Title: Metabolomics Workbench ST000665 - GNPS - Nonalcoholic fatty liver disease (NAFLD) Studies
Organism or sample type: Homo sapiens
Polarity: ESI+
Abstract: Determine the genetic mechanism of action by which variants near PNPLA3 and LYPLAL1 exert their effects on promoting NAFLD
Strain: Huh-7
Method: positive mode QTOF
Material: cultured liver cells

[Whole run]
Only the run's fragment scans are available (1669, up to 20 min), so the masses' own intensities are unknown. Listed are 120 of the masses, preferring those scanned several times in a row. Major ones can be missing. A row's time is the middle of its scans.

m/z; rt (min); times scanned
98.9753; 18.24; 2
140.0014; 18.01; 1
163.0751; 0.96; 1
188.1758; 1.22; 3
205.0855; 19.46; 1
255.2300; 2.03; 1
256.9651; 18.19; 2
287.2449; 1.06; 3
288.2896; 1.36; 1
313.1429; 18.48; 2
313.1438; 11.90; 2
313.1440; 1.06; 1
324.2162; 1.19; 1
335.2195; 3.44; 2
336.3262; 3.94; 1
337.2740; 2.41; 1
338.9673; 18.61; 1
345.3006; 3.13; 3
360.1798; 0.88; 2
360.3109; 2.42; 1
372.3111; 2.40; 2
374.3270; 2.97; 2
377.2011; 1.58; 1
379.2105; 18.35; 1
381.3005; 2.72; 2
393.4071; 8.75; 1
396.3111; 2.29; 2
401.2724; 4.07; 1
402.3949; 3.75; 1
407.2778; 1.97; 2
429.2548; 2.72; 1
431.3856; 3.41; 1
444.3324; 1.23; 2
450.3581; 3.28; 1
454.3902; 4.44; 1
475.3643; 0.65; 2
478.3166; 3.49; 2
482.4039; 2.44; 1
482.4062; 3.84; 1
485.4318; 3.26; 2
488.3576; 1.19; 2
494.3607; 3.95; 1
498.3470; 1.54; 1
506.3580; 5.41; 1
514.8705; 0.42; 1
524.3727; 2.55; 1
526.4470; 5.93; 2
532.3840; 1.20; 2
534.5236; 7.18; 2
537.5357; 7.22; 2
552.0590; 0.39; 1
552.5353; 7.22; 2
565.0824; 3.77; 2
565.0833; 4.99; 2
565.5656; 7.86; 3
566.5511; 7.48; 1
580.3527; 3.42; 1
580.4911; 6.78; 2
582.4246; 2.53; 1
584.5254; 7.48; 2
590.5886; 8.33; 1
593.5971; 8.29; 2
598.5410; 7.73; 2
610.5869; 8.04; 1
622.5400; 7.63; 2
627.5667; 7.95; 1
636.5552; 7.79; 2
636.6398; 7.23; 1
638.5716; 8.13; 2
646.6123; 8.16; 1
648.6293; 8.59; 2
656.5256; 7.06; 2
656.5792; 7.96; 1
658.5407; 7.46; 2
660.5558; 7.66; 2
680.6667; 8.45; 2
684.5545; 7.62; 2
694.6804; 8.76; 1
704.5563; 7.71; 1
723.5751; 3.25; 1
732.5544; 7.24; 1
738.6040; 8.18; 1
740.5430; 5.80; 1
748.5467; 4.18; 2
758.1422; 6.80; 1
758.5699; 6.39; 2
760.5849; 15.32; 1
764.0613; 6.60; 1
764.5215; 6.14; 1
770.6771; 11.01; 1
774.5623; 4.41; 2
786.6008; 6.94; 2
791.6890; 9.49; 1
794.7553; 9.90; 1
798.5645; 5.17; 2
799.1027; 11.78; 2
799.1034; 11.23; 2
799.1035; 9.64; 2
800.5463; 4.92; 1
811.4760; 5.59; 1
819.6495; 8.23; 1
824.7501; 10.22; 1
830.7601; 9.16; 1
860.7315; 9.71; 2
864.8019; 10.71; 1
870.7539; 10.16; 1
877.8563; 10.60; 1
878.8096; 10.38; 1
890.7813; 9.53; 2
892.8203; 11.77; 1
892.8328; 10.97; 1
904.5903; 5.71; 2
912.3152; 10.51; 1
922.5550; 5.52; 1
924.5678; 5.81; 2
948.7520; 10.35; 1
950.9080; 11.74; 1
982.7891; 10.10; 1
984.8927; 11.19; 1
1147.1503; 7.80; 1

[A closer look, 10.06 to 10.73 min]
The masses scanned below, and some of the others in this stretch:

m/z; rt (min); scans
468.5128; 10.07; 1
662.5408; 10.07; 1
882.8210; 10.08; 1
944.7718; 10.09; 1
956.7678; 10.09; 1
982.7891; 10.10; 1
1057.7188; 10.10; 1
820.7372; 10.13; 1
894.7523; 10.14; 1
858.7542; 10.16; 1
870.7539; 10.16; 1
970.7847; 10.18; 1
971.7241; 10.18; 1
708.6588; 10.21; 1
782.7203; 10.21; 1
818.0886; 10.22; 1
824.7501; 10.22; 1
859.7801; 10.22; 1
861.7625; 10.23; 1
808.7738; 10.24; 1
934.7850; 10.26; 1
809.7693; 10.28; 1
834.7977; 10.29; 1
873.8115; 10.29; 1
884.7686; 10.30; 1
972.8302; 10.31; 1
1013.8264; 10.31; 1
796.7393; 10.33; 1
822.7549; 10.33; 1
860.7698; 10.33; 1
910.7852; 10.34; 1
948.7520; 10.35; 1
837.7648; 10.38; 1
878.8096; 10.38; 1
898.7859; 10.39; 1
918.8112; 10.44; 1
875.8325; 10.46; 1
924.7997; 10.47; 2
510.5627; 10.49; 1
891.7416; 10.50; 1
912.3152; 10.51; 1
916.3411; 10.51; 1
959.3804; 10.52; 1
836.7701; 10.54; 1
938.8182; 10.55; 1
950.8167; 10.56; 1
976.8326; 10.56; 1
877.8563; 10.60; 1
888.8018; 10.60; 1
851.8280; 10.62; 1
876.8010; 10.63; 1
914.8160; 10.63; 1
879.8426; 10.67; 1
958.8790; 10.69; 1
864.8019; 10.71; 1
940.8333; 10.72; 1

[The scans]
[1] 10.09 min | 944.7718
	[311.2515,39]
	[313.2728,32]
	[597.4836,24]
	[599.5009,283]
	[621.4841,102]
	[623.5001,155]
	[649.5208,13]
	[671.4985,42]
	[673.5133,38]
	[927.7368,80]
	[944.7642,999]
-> Level 4: C61H102NO6+.
Fragment ions:
  m/z 944.7642 C61H102NO6+ precursor
  m/z 649.5208 C43H69O4+
  m/z 313.2728 C19H37O3+

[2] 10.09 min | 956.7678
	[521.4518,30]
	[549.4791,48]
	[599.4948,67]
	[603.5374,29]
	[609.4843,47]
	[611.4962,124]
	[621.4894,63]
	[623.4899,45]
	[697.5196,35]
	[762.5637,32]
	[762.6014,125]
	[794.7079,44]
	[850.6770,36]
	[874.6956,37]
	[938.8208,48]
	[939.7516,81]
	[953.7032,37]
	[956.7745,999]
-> Tentative composition C62H102NO6+. Confidence 0.89. Likely class: Glycerolipids.
Fragment ions:
  m/z 956.7745 C62H102NO6+ precursor
  m/z 874.6956 C56H92NO6+
  m/z 794.7079 C52H92NO4+
  m/z 762.6014 C49H80NO5+
  m/z 762.5637 C48H76NO6+
  m/z 697.5196 C47H69O4+
  m/z 623.4899 C40H65NO4+•
  m/z 621.4894 C41H65O4+
  m/z 603.5374 C39H71O4+
  m/z 599.4948 C38H65NO4+•
  m/z 549.4791 C34H63NO4+•

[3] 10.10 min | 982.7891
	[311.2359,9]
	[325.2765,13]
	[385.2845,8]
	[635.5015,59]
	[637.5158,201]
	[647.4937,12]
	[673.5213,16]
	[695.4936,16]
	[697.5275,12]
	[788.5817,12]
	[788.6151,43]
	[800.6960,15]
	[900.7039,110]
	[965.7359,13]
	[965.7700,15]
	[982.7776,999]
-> Lipid: TG 61:12 (C64H100O6, [M+NH4]+).
Fragment ions:
  m/z 982.7776 C64H104NO6+ precursor
  m/z 900.7039 C62H92O4+•
  m/z 800.6960 C54H90NO3+
  m/z 788.5817 C50H78NO6+
  m/z 673.5213 C45H69O4+
  m/z 635.5015 C42H67O4+
  m/z 311.2359 C22H31O+

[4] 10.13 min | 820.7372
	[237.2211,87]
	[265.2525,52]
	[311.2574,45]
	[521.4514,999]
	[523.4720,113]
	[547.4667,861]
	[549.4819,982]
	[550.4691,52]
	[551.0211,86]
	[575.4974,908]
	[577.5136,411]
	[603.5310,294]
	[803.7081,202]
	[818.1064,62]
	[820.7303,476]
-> Lipid: TG 48:2 (C51H94O6, [M+NH4]+). Only the total of carbons and double bonds is known.
Fragment ions:
  m/z 523.4720 C33H63O4+
  m/z 311.2574 C19H35O3+
  m/z 265.2525 C18H33O+
  m/z 237.2211 C16H29O+

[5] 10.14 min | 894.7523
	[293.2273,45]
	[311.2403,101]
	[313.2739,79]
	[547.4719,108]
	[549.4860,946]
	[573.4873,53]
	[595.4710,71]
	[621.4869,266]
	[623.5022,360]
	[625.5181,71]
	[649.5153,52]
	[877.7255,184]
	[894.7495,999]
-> triacylglycerol; TG 54:7; C57H96O6; [M+NH4]+.
Fragment ions:
  m/z 894.7495 C57H100NO6+ precursor
  m/z 877.7255 C57H97O6+
  m/z 625.5181 C41H69O4+
  m/z 623.5022 C41H67O4+
  m/z 621.4869 C41H65O4+
  m/z 595.4710 C39H63O4+
  m/z 573.4873 C37H65O4+
  m/z 549.4860 C35H65O4+
  m/z 547.4719 C35H63O4+
  m/z 313.2739 C19H37O3+
  m/z 293.2273 C22H29+

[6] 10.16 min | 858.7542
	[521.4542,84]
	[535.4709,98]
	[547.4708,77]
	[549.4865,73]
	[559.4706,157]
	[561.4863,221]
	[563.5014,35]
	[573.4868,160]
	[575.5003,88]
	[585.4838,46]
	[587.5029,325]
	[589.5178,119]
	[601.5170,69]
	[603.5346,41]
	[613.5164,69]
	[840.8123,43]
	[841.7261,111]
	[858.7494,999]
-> Lipid: TG 51:4 (C54H96O6, [M+NH4]+).
Fragment ions:
  m/z 858.7494 C54H100NO6+ precursor
  m/z 841.7261 C54H97O6+
  m/z 603.5346 C39H71O4+
  m/z 601.5170 C39H69O4+
  m/z 589.5178 C38H69O4+
  m/z 587.5029 C38H67O4+
  m/z 573.4868 C37H65O4+
  m/z 563.5014 C36H67O4+
  m/z 561.4863 C36H65O4+
  m/z 559.4706 C36H63O4+
  m/z 549.4865 C35H65O4+
  m/z 547.4708 C35H63O4+
  m/z 535.4709 C34H63O4+

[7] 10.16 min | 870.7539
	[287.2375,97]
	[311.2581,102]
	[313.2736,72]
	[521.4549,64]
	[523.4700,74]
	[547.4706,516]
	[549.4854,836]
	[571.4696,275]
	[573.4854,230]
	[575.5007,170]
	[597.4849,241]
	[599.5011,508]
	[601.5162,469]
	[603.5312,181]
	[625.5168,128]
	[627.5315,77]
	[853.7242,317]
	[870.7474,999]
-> Lipid: TG 52:5 (C55H96O6, [M+NH4]+). Only the total of carbons and double bonds is known.
Fragment ions:
  m/z 870.7474 C55H100NO6+ precursor
  m/z 625.5168 C41H69O4+
  m/z 599.5011 C39H67O4+
  m/z 547.4706 C35H63O4+
  m/z 523.4700 C33H63O4+
  m/z 521.4549 C33H61O4+
  m/z 313.2736 C19H37O3+
  m/z 311.2581 C19H35O3+
  m/z 287.2375 C20H31O+

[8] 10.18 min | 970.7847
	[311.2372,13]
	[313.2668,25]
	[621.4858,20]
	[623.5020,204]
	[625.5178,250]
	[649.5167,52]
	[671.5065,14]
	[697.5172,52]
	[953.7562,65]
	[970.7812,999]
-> Lipid: TG 60:11 (C63H100O6, [M+NH4]+). Sum composition; the individual chains are not resolved.
Fragment ions:
  m/z 970.7812 C63H104NO6+ precursor
  m/z 953.7562 C63H101O6+
  m/z 697.5172 C47H69O4+
  m/z 671.5065 C45H67O4+
  m/z 649.5167 C43H69O4+
  m/z 625.5178 C41H69O4+
  m/z 623.5020 C41H67O4+
  m/z 621.4858 C41H65O4+
  m/z 311.2372 C22H31O+

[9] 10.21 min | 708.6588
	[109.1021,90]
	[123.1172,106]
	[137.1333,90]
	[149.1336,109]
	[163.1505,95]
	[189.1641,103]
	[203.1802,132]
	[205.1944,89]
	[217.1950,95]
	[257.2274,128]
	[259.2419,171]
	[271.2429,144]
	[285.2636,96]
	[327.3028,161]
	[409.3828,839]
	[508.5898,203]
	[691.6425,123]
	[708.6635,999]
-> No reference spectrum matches. No confident formula. Fragments with one fitting formula: 149.1336 C11H17+, 137.1333 C10H17+, 123.1172 C9H15+, 109.1021 C8H13+.

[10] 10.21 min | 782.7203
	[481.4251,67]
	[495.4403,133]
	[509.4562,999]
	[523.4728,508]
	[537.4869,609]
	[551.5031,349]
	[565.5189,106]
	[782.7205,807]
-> [M+NH4]+ of TG 45:0, C48H92O6 (rule-based lipid annotation). Only the total of carbons and double bonds is known.
Fragment ions:
  m/z 782.7205 C48H96NO6+ precursor
  m/z 565.5189 C36H69O4+
  m/z 551.5031 C35H67O4+
  m/z 537.4869 C34H65O4+
  m/z 523.4728 C33H63O4+
  m/z 509.4562 C32H61O4+
  m/z 495.4403 C31H59O4+
  m/z 481.4251 C30H57O4+

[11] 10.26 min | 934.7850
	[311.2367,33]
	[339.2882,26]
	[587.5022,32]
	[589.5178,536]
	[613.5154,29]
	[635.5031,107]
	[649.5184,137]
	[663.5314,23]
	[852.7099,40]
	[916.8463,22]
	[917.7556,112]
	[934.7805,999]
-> [M+NH4]+ of TG 57:8, C60H100O6 (rule-based lipid annotation). Only the total of carbons and double bonds is known.
Fragment ions:
  m/z 934.7805 C60H104NO6+ precursor
  m/z 917.7556 C60H101O6+
  m/z 852.7099 C54H94NO6+
  m/z 649.5184 C43H69O4+
  m/z 635.5031 C42H67O4+
  m/z 589.5178 C38H69O4+
  m/z 587.5022 C38H67O4+
  m/z 339.2882 C21H39O3+
  m/z 311.2367 C22H31O+

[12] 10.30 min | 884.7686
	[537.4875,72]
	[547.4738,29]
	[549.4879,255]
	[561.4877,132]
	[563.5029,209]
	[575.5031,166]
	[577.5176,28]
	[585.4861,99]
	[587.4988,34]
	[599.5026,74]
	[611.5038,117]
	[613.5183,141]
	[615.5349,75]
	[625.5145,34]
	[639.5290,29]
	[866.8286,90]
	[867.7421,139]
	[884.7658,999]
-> Lipid: TG 53:5 (C56H98O6, [M+NH4]+).
Fragment ions:
  m/z 884.7658 C56H102NO6+ precursor
  m/z 867.7421 C56H99O6+
  m/z 615.5349 C40H71O4+
  m/z 613.5183 C40H69O4+
  m/z 611.5038 C40H67O4+
  m/z 599.5026 C39H67O4+
  m/z 585.4861 C38H65O4+
  m/z 577.5176 C37H69O4+
  m/z 575.5031 C37H67O4+
  m/z 563.5029 C36H67O4+
  m/z 561.4877 C36H65O4+
  m/z 549.4879 C35H65O4+
  m/z 547.4738 C35H63O4+
  m/z 537.4875 C34H65O4+

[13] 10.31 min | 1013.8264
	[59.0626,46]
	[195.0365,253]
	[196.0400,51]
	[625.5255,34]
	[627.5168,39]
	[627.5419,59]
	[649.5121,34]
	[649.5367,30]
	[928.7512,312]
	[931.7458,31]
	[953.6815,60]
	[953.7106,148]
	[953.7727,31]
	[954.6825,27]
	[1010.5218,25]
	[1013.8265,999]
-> Tentative composition C65H109N2O6+. Another ion of the same compound would help confirm this.

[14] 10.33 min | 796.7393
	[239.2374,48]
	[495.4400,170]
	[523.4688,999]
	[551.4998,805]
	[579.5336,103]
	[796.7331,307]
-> Lipid: TG 46:0 (C49H94O6, [M+NH4]+). Sum composition; the individual chains are not resolved.
Fragment ions:
  m/z 796.7331 C49H98NO6+ precursor
  m/z 579.5336 C37H71O4+
  m/z 495.4400 C31H59O4+
  m/z 239.2374 C16H31O+

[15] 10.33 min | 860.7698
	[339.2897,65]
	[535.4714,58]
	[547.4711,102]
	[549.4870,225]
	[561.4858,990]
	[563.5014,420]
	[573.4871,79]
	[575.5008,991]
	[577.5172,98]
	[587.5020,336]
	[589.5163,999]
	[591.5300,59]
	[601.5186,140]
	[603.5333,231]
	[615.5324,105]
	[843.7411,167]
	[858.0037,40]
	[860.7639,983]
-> [M+NH4]+ of TG 51:3, C54H98O6 (rule-based lipid annotation). Sum composition; the individual chains are not resolved.
Fragment ions:
  m/z 860.7639 C54H102NO6+ precursor
  m/z 843.7411 C54H99O6+
  m/z 615.5324 C40H71O4+
  m/z 603.5333 C39H71O4+
  m/z 601.5186 C39H69O4+
  m/z 587.5020 C38H67O4+
  m/z 577.5172 C37H69O4+
  m/z 573.4871 C37H65O4+
  m/z 563.5014 C36H67O4+
  m/z 561.4858 C36H65O4+
  m/z 549.4870 C35H65O4+
  m/z 547.4711 C35H63O4+
  m/z 535.4714 C34H63O4+
  m/z 339.2897 C21H39O3+

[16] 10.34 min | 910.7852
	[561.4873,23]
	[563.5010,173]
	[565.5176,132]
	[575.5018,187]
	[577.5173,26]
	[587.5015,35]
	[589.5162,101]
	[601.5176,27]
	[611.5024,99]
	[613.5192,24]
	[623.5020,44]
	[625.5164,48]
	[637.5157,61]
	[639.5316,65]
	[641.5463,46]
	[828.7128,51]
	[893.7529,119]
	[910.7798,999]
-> Precursor ion composition C58H104NO6+; no structure assigned.
Fragment ions:
  m/z 910.7798 C58H104NO6+ precursor
  m/z 828.7128 C52H94NO6+
  m/z 623.5020 C41H67O4+
  m/z 613.5192 C40H69O4+
  m/z 611.5024 C40H67O4+
  m/z 601.5176 C39H69O4+
  m/z 587.5015 C38H67O4+
  m/z 577.5173 C37H69O4+
  m/z 575.5018 C37H67O4+
  m/z 565.5176 C36H69O4+
  m/z 561.4873 C36H65O4+

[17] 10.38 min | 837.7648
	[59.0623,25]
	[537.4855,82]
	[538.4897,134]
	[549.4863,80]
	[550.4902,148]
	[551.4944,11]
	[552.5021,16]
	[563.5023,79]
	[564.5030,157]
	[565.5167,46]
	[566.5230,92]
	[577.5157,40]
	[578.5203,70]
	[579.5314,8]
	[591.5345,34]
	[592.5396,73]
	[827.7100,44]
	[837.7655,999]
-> Tentative composition C51H101N2O6+. Another ion of the same compound would help confirm this.

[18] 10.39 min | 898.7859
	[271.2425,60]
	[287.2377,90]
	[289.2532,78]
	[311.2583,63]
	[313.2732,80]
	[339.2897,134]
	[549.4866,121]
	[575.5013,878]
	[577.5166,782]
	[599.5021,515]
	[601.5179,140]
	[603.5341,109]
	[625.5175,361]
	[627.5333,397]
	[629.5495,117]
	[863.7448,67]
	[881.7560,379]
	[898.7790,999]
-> [M+NH4]+ of TG 54:5, C57H100O6 (rule-based lipid annotation). Sum composition; the individual chains are not resolved.
Fragment ions:
  m/z 898.7790 C57H104NO6+ precursor
  m/z 881.7560 C57H101O6+
  m/z 629.5495 C41H73O4+
  m/z 627.5333 C41H71O4+
  m/z 625.5175 C41H69O4+
  m/z 603.5341 C39H71O4+
  m/z 601.5179 C39H69O4+
  m/z 599.5021 C39H67O4+
  m/z 575.5013 C37H67O4+
  m/z 549.4866 C35H65O4+
  m/z 339.2897 C21H39O3+
  m/z 313.2732 C19H37O3+
  m/z 311.2583 C19H35O3+
  m/z 289.2532 C20H33O+
  m/z 287.2377 C20H31O+
  m/z 271.2425 C20H31+

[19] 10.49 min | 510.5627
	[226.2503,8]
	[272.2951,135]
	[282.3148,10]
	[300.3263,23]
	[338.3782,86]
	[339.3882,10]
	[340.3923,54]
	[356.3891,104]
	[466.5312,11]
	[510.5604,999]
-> C34H72NO+; most likely C34H72NO as [M]+. No structure assigned. Confidence 0.77.
Fragment ions:
  m/z 510.5604 C34H72NO+ precursor
  m/z 356.3891 C23H50NO+
  m/z 338.3782 C23H48N+
  m/z 300.3263 C19H42NO+
  m/z 282.3148 C19H40N+
  m/z 272.2951 C17H38NO+
Structure candidates for C34H72NO [M]+, most likely first:
  14% CCCCCCCCCCCCCCCCC[N+](CCO)(CCCC)CCCCCCCCCCC (in silico)
  86% other

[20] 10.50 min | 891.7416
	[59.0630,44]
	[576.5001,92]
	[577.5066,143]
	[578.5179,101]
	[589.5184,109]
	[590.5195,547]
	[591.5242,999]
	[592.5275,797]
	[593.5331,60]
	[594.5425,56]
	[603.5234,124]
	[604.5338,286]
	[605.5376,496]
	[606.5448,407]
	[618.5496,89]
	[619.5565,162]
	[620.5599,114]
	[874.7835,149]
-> Tentative composition C56H100NaO6+. Another ion of the same compound would help confirm this.

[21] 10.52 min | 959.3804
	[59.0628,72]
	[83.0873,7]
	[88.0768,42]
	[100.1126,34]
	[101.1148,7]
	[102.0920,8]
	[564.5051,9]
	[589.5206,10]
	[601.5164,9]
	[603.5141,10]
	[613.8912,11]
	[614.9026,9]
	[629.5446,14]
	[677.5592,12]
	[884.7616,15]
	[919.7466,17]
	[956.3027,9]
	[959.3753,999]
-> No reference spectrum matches. No confident formula. Fragments with one fitting formula: 102.0920 C5H12NO+, 100.1126 C6H14N+, 88.0768 C4H10NO+.

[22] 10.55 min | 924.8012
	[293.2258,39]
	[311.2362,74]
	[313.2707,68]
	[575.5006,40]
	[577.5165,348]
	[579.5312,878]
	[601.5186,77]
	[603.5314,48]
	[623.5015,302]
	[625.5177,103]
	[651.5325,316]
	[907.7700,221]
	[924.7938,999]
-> [M+NH4]+ of TG 56:6, C59H102O6 (rule-based lipid annotation).
Fragment ions:
  m/z 924.7938 C59H106NO6+ precursor
  m/z 651.5325 C43H71O4+
  m/z 625.5177 C41H69O4+
  m/z 623.5015 C41H67O4+
  m/z 601.5186 C39H69O4+
  m/z 311.2362 C22H31O+
  m/z 293.2258 C22H29+

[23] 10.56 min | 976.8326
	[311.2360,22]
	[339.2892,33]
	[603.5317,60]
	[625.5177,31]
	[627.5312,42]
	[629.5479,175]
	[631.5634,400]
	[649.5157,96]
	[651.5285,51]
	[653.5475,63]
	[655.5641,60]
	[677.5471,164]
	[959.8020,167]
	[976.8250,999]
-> Level 3: TG 60:8 | C63H106O6 | [M+NH4]+. Sum composition; the individual chains are not resolved.
Fragment ions:
  m/z 976.8250 C63H110NO6+ precursor
  m/z 655.5641 C43H75O4+
  m/z 629.5479 C41H73O4+
  m/z 625.5177 C41H69O4+
  m/z 339.2892 C21H39O3+
  m/z 311.2360 C22H31O+

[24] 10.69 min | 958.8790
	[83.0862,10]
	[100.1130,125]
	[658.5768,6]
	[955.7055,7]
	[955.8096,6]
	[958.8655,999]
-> Tentative composition C61H116NO6+. Confidence 0.81.
Fragment ions:
  m/z 658.5768 C42H76NO4+
  m/z 83.0862 C6H11+

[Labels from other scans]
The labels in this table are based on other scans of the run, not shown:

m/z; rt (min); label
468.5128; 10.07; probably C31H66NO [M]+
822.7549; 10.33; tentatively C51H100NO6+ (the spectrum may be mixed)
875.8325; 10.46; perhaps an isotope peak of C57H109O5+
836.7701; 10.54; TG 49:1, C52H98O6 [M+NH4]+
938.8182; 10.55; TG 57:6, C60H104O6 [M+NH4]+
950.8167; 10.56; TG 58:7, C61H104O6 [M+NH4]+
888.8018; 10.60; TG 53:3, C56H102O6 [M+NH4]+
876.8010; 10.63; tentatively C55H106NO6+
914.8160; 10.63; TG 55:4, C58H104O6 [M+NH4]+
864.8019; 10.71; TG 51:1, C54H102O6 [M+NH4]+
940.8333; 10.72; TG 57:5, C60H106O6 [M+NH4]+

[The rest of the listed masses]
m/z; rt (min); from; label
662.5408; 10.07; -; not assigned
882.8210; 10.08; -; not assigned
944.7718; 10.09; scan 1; C61H102NO6+
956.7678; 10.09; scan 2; tentatively C62H102NO6+
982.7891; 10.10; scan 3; TG 61:12, C64H100O6 [M+NH4]+
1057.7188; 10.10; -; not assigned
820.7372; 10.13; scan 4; TG 48:2, C51H94O6 [M+NH4]+
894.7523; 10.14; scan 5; TG 54:7, C57H96O6 [M+NH4]+
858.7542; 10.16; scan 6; TG 51:4, C54H96O6 [M+NH4]+
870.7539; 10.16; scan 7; TG 52:5, C55H96O6 [M+NH4]+
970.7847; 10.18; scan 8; TG 60:11, C63H100O6 [M+NH4]+
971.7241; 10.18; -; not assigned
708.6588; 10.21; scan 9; not assigned
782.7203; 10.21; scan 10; TG 45:0, C48H92O6 [M+NH4]+
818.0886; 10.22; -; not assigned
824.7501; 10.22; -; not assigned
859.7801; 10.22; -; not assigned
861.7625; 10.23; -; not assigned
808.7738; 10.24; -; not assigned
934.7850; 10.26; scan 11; TG 57:8, C60H100O6 [M+NH4]+
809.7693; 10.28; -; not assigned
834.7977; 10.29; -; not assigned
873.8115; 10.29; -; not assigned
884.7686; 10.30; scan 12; TG 53:5, C56H98O6 [M+NH4]+
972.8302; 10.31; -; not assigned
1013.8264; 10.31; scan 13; tentatively C65H109N2O6+
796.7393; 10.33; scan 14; TG 46:0, C49H94O6 [M+NH4]+
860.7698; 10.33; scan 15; TG 51:3, C54H98O6 [M+NH4]+
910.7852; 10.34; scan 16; C58H104NO6+
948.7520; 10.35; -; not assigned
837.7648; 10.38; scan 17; tentatively C51H101N2O6+
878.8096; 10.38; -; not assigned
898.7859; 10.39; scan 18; TG 54:5, C57H100O6 [M+NH4]+
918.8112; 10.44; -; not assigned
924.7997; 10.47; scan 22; TG 56:6, C59H102O6 [M+NH4]+
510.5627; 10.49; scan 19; probably C34H72NO [M]+
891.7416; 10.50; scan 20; tentatively C56H100NaO6+
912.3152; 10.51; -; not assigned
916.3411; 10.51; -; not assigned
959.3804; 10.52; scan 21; not assigned
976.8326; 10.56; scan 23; TG 60:8, C63H106O6 [M+NH4]+
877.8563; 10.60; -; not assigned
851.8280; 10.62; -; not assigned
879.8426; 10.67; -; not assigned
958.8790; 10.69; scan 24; tentatively C61H116NO6+